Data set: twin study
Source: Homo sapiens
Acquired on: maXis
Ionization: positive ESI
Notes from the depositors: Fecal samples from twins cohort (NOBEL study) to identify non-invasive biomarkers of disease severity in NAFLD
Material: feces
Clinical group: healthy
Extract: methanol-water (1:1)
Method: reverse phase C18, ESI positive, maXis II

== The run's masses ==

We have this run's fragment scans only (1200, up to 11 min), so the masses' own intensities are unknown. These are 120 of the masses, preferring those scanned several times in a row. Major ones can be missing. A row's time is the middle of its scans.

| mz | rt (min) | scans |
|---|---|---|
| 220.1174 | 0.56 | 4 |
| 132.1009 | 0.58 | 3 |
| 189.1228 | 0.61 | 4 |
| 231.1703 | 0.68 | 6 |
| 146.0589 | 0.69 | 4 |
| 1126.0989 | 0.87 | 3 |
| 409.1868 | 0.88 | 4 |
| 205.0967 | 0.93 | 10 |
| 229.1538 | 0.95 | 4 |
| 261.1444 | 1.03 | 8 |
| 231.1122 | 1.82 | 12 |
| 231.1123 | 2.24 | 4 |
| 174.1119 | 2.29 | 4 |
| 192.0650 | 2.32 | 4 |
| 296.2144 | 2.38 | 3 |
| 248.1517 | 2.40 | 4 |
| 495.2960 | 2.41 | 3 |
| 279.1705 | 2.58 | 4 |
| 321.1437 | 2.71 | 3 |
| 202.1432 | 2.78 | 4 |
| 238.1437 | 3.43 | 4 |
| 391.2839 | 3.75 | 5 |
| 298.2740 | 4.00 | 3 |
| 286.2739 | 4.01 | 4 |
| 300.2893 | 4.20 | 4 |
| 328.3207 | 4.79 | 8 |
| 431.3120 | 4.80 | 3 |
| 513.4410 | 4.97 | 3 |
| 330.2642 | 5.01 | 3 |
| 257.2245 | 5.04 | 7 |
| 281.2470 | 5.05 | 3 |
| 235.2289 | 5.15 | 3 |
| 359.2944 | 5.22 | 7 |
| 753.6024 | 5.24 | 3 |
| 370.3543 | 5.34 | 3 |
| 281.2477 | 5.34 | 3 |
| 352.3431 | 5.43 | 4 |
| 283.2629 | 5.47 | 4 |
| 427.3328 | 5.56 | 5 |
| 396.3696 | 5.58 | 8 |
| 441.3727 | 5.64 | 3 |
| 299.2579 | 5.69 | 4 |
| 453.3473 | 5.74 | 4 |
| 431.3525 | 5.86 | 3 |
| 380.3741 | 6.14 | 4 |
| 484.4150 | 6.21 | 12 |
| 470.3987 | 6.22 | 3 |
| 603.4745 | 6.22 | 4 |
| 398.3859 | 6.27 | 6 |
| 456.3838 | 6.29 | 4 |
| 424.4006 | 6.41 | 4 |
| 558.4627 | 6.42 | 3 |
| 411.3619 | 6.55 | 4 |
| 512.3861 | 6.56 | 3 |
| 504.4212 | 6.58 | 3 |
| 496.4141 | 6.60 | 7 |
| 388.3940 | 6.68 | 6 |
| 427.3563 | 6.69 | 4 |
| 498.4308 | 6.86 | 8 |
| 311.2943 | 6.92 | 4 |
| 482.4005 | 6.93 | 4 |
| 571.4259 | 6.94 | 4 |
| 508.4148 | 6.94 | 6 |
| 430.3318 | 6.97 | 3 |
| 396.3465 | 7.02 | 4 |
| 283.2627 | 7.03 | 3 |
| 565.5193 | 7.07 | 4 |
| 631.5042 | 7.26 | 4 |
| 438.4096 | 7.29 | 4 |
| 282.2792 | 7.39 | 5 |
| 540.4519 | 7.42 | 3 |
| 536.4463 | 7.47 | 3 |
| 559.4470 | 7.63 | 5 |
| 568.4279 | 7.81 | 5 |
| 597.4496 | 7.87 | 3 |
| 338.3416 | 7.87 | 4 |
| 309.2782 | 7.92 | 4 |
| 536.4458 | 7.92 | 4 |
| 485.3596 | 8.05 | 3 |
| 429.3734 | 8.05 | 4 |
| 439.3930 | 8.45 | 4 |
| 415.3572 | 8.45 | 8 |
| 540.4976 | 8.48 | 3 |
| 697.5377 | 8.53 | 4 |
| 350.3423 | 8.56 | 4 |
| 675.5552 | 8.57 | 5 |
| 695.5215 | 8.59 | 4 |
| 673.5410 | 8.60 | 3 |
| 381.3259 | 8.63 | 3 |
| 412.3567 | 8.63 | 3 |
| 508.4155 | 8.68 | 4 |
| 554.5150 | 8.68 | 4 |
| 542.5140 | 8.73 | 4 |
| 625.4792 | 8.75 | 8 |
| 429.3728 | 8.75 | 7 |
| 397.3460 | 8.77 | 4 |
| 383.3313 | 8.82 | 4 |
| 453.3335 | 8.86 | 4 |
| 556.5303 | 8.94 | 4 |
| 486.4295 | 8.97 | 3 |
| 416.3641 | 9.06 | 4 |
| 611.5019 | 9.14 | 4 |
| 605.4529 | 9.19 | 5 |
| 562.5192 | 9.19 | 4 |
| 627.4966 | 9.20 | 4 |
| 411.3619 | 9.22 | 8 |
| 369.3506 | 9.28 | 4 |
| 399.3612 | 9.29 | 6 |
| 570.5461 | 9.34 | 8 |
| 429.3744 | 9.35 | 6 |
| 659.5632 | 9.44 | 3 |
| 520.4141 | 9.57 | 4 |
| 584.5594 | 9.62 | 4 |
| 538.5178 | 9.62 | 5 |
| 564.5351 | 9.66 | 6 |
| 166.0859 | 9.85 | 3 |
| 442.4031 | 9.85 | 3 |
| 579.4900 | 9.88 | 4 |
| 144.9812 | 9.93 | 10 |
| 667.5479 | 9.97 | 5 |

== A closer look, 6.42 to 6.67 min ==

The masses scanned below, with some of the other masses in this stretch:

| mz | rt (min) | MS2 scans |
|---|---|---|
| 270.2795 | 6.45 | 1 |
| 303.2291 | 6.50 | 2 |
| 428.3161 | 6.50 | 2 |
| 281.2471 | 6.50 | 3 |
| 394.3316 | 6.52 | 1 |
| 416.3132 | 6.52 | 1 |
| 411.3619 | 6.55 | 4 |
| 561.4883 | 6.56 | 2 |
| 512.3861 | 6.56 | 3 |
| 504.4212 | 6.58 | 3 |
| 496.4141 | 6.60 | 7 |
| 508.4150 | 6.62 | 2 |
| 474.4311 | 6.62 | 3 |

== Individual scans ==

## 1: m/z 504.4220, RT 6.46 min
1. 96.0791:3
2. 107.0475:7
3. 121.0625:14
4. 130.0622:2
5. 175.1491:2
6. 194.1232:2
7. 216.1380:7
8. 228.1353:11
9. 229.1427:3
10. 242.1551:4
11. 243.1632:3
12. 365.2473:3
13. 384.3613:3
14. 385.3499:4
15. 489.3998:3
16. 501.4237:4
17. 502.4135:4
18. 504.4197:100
No annotation.

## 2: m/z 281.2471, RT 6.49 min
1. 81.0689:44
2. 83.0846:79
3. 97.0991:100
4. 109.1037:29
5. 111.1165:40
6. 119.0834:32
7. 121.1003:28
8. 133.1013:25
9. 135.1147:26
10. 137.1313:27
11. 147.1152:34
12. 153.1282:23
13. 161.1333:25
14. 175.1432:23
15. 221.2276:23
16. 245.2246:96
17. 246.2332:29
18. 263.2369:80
Fragments: 245.2246 C18H29+, 111.1165 C8H15+, 83.0846 C6H11+, 81.0689 C6H9+. Ion C18H33O2+, likely [M+H]+ of C18H32O2; structure open.

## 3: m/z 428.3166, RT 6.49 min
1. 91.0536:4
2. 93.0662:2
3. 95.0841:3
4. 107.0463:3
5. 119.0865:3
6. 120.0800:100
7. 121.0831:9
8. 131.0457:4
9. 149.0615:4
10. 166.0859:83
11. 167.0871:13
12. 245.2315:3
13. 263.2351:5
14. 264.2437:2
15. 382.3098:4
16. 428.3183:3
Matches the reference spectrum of FA 18:2 amide of phenylalanine: C27H41NO3, ion [M+H]+.

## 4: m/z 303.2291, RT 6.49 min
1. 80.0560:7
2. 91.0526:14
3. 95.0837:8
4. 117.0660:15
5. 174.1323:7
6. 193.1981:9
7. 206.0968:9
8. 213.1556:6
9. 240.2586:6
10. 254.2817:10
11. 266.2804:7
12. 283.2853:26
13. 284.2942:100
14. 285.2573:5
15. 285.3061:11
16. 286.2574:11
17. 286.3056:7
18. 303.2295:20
Elutes with scan 2, and together they fit one molecule, C18H32O2, as [M+H]+ there and [M+Na]+ here. That would make the ion C18H32NaO2+.

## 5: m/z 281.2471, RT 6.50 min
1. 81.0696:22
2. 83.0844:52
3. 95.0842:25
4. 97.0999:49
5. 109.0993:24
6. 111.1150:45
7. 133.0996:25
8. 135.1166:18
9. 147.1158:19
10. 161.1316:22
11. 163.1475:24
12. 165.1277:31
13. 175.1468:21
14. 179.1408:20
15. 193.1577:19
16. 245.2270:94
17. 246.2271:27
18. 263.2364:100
Fragment formulas: 263.2364 C18H31O+, 97.0999 C7H13+, 83.0844 C6H11+. Ion C18H33O2+, likely [M+H]+ of C18H32O2; structure open. (p = 0.83)

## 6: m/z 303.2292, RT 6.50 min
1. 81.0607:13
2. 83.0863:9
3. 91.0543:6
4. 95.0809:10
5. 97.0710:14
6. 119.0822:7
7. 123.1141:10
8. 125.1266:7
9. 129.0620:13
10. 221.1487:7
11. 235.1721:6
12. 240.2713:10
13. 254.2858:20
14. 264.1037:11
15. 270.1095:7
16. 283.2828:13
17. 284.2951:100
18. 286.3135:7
Elutes with scan 2, and the two masses fit one molecule, C18H32O2, as [M+H]+ there and [M+Na]+ here. That would make the ion C18H32NaO2+.

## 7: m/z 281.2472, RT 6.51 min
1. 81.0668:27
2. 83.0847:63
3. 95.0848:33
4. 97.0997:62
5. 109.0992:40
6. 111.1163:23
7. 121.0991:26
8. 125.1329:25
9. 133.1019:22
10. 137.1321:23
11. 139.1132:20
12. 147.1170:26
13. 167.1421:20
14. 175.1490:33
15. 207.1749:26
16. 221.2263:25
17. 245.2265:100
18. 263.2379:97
Composition C18H33O2+; not identified further. A better scan would help confirm this.

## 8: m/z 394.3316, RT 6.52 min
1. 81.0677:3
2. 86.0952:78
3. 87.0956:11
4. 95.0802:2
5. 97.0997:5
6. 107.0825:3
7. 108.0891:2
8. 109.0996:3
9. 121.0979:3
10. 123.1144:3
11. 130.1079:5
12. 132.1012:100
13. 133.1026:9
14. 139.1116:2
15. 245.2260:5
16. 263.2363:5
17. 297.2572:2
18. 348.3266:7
Fragments: 263.2363 C18H31O+, 245.2260 C18H29+, 132.1012 C6H14NO2+, 86.0952 C5H12N+. A weak lead: FA 18:2 amide of leucine, C24H43NO3, [M+H]+. (p = 0.64)

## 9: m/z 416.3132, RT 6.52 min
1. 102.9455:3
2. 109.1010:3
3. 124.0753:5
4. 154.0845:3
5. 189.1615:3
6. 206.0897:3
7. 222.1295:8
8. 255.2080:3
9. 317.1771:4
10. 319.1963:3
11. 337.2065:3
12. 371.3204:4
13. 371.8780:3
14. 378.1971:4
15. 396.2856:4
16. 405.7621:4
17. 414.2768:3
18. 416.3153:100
Comes out with scan 8, and the two masses fit one molecule, C24H43NO3, as [M+H]+ there and [M+Na]+ here. From this scan alone: By mass alone: 124.0753 C7H10NO+, 109.1010 C8H13+.

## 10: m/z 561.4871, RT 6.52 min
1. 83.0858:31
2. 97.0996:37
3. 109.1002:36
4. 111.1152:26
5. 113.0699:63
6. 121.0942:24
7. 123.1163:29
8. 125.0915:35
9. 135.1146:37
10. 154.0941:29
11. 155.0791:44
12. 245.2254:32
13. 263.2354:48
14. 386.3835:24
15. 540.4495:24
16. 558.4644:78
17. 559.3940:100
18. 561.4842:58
Composition C36H65O4+; not identified further. A better scan would help confirm this. Much of the strong signal is not assigned to this ion.

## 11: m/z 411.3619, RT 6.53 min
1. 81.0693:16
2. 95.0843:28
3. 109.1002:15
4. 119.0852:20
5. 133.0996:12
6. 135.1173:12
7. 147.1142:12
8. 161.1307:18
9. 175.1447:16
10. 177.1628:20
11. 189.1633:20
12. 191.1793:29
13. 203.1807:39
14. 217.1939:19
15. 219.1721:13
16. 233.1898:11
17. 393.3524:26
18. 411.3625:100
By mass alone: 161.1307 C12H17+, 119.0852 C9H11+, 109.1002 C8H13+, 95.0843 C7H11+, 81.0693 C6H9+.

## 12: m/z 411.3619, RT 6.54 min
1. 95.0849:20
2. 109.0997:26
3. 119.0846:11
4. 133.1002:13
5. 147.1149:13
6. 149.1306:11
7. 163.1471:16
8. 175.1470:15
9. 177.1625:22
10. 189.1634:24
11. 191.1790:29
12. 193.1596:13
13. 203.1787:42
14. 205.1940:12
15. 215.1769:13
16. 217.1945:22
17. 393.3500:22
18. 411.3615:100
Peaks explained: 203.1787 C15H23+, 191.1790 C14H23+, 109.0997 C8H13+. Level 3: related to the [M+H-H2O]+ ion of Oleanolic acid, CC1(C)CCC2(C(=O)O)CCC3(C)C(=CCC4C5(C)CCC(O)C(C)(C)C5CCC43C)C2C1, with -CO (-27.9949 Da). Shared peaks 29, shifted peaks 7. Ion formula C29H47O+. The formula is firmer than the structure.

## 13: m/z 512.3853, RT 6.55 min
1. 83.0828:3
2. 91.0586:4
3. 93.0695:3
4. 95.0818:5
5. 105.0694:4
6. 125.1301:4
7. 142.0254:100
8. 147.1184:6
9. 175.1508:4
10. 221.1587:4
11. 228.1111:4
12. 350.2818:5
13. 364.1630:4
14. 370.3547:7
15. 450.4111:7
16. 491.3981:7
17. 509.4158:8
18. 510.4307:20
Ion C29H55NO4P+, likely [M+H]+ of C29H54NO4P; structure open. A better scan would help confirm this. (p = 0.76).
Possible structures for C29H54NO4P [M+H]+ (probability):
CC(C)CCCC(C)C1CCC2C3CCC4CC(OP(=O)(O)OCCN)CCC4(C)C3CCC12C (in silico): 0.12
something else: 0.88

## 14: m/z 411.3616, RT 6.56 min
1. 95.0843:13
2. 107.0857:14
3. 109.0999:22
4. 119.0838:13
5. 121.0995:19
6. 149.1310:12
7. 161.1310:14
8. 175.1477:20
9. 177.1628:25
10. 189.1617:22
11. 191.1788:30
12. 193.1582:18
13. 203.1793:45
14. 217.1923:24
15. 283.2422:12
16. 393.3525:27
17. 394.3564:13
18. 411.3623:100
Ion C29H47O+, likely [M+H]+ of C29H46O; structure open. (p = 0.86).
Possible structures for C29H46O [M+H]+ (probability):
CC1(C)CCC2CCC3(C)C(=CCC4C5(C)CCC(=O)C(C)(C)C5CCC43C)C2C1: 0.29
CC1CCC2(C)CCC3(C)C(=CCC4C5(C)CCC(=O)C(C)C5CCC43C)C2C1C: 0.03
something else: 0.68

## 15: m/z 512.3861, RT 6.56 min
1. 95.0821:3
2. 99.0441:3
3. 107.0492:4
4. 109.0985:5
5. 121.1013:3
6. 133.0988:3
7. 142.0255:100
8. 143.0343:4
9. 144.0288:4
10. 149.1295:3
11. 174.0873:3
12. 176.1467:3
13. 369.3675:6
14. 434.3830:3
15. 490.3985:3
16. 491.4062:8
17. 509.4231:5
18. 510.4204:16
Tentative composition C29H55NO4P+. (p = 0.53)

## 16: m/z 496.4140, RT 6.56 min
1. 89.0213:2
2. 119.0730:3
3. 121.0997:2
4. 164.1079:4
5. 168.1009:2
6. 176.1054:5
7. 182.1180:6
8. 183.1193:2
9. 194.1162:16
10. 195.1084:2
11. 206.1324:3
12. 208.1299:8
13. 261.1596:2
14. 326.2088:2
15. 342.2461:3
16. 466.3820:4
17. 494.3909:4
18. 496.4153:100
By mass alone: 121.0997 C9H13+.

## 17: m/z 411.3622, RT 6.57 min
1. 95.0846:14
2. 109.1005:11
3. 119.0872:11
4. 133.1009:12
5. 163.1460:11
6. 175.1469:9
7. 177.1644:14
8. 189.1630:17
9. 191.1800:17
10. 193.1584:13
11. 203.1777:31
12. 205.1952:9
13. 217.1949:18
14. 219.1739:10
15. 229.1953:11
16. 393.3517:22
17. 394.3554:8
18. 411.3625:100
By mass alone: 133.1009 C10H13+, 109.1005 C8H13+, 95.0846 C7H11+.

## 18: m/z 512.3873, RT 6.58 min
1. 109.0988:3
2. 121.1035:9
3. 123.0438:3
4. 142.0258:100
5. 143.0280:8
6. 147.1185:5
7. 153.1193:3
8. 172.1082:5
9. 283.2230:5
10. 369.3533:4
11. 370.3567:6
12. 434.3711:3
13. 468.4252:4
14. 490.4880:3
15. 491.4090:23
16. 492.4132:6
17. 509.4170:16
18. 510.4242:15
Ion C29H55NO4P+, likely [M+H]+ of C29H54NO4P; structure open. (p = 0.73). Class: Steroids and steroid derivatives. A better scan would help confirm this.
Possible structures for C29H54NO4P [M+H]+ (probability):
CC(C)CCCC(C)C1CCC2C3CCC4CC(OP(=O)(O)OCCN)CCC4(C)C3CCC12C (in silico): 0.12
something else: 0.88

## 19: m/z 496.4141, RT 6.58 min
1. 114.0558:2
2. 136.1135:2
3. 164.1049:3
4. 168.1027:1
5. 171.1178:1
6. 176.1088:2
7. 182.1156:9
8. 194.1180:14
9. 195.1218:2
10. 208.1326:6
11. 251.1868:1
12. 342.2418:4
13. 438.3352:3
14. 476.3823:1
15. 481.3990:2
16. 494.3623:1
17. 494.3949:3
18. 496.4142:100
No annotation.

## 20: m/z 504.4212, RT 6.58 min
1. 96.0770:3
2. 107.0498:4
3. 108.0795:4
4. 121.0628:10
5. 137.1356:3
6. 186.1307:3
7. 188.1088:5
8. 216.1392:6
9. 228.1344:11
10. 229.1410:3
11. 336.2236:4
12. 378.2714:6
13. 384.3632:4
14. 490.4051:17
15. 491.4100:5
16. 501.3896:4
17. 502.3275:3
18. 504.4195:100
By mass alone: 108.0795 C7H10N+.

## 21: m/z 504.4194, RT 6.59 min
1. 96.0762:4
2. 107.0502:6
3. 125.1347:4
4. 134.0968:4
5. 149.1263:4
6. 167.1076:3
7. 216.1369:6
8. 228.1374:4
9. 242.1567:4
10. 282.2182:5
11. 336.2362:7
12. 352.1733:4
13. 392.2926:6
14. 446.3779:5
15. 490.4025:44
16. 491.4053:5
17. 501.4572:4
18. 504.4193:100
Tentative formulas, best first: C35H54NO+ 0.38.

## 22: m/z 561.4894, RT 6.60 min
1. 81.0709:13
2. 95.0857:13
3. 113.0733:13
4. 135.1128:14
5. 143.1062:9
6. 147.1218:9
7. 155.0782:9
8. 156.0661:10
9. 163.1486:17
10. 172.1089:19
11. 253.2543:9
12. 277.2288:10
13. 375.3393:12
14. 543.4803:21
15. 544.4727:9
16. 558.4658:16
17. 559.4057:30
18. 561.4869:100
Tentative composition C36H65O4+. A better scan would help confirm this.

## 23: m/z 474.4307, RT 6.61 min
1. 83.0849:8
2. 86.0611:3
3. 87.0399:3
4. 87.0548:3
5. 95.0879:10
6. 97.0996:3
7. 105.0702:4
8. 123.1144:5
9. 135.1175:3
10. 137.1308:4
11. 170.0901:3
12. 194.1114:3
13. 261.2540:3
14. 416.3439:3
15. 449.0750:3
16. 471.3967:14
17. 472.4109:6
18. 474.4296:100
Fragment formulas: 137.1308 C10H17+, 105.0702 C8H9+, 83.0849 C6H11+. Tentative composition C31H56NO2+.

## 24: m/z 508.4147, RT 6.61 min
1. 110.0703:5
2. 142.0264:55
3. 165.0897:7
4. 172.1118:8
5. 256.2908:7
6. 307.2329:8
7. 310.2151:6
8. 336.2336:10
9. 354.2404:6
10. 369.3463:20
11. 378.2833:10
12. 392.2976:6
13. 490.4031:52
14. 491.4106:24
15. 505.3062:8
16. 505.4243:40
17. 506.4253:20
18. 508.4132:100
Neutral losses: H2O to 490.4031. By mass alone: 172.1118 C12H14N+, 110.0703 C5H8N3+.

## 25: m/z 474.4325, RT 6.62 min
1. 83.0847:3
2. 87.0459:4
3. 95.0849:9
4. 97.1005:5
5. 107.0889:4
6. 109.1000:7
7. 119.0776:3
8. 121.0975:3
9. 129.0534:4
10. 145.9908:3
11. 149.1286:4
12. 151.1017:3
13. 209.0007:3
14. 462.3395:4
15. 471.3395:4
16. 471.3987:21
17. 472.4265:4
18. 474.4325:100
By mass alone: 109.1000 C8H13+, 97.1005 C7H13+, 95.0849 C7H11+, 83.0847 C6H11+.

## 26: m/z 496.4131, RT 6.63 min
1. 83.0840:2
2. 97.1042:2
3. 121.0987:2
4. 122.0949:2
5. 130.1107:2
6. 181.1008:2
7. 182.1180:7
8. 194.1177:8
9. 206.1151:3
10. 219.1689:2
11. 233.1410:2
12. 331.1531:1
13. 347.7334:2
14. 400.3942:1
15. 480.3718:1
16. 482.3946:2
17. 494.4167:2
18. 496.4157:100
By mass alone: 122.0949 C8H12N+.

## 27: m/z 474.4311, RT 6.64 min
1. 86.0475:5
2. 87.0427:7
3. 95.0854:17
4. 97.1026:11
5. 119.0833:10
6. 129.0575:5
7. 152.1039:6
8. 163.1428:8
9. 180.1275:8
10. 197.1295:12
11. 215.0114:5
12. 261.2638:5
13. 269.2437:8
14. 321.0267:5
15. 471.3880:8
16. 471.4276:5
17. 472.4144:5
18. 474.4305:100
By mass alone: 163.1428 C7H19N2O2+, 95.0854 C7H11+, 87.0427 C4H7O2+.

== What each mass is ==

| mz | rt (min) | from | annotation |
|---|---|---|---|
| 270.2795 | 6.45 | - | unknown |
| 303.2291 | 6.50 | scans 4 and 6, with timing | probably [M+Na]+ of the molecule that gives 281.2471 (C18H32O2) |
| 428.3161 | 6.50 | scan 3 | putatively FA 18:2 amide of phenylalanine, C27H41NO3 [M+H]+ |
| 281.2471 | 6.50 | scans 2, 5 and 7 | probably C18H32O2 [M+H]+ |
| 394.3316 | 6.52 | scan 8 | tentatively FA 18:2 amide of leucine, C24H43NO3 [M+H]+ |
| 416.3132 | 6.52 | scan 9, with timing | probably [M+Na]+ of the molecule that gives 394.3316 (tentatively FA 18:2 amide of leucine) |
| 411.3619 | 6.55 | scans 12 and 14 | probably C29H46O [M+H]+ |
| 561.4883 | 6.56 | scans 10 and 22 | probably C36H65O4+ (the spectrum may be mixed) |
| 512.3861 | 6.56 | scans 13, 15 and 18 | probably C29H54NO4P [M+H]+ |
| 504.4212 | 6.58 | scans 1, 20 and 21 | unknown |
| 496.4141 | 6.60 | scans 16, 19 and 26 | unknown |
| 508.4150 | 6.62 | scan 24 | unknown |
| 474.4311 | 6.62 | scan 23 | tentatively C31H56NO2+ |

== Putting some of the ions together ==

- At 6.50 min, 2 masses probably come from one molecule, C18H32O2: 281.2471 [M+H]+ and 303.2291 [M+Na]+.
- At 6.52 min, 2 masses probably come from one molecule, tentatively FA 18:2 amide of leucine (C24H43NO3): 394.3316 [M+H]+ and 416.3132 [M+Na]+.